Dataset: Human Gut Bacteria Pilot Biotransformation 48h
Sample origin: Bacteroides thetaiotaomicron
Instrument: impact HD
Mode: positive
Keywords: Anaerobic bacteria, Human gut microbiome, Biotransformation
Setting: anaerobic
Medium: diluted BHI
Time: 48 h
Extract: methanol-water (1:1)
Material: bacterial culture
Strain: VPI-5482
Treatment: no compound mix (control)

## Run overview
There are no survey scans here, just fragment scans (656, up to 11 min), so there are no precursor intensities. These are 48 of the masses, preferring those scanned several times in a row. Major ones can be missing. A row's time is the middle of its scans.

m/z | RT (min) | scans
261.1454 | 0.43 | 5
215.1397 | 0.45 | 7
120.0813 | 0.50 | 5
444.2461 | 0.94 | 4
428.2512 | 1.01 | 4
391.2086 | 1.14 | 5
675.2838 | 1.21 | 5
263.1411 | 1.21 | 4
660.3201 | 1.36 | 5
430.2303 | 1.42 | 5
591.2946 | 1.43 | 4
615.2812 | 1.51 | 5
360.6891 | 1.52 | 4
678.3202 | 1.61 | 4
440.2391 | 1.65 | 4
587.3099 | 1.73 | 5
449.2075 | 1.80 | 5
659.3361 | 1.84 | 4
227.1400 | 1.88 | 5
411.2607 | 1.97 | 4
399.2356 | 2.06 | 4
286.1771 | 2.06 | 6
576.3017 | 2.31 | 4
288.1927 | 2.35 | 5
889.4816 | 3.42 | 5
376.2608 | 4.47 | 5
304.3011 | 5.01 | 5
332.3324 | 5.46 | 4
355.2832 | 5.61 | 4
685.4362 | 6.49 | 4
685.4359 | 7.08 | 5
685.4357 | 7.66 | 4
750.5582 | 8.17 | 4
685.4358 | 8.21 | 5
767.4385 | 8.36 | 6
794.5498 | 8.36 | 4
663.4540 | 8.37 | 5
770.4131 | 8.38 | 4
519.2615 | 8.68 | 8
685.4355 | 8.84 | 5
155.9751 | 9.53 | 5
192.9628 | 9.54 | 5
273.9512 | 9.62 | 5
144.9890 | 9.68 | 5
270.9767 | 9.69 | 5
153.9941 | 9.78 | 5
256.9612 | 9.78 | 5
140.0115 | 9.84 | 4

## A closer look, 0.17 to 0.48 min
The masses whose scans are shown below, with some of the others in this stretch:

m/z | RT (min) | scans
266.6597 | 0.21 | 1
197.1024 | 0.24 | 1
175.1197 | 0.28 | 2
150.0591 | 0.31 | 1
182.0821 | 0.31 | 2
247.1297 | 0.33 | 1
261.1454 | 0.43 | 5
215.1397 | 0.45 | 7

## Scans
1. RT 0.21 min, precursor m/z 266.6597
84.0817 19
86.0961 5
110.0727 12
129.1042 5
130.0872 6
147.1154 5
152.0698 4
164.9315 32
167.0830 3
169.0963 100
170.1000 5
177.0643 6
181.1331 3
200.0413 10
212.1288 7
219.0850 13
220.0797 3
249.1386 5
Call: Unknown.

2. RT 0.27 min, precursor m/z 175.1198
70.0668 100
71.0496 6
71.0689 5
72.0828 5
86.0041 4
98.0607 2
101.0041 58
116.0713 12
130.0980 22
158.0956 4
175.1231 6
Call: Ion formula C6H15N4O2+; adduct and structure open. This scan alone may not settle the call. Some main peaks are unassigned, so the spectrum may be mixed.

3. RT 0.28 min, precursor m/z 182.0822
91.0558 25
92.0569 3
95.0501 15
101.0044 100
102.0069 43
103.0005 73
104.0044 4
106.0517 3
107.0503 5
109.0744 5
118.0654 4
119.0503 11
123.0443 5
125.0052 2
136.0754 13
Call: Ion formula C9H12NO3+; adduct and structure open. Some main peaks are unassigned, so the spectrum may be mixed.

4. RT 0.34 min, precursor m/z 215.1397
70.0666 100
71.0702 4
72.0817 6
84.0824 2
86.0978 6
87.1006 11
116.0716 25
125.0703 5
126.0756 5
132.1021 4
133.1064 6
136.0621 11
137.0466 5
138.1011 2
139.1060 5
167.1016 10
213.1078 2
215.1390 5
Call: Likely formula C10H18N2O3 ([M+H]+, ion C10H19N2O3+).

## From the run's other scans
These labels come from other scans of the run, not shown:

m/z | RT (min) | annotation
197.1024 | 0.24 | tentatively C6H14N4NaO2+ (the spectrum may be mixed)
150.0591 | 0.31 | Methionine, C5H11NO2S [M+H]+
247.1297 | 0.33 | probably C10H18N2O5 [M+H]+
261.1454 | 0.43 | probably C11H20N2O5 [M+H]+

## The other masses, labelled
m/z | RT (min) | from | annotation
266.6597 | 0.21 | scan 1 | unassigned
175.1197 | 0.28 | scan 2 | probably C6H15N4O2+ (the spectrum may be mixed)
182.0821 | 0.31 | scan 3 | probably C9H12NO3+ (the spectrum may be mixed)
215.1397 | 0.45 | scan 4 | probably C10H18N2O3 [M+H]+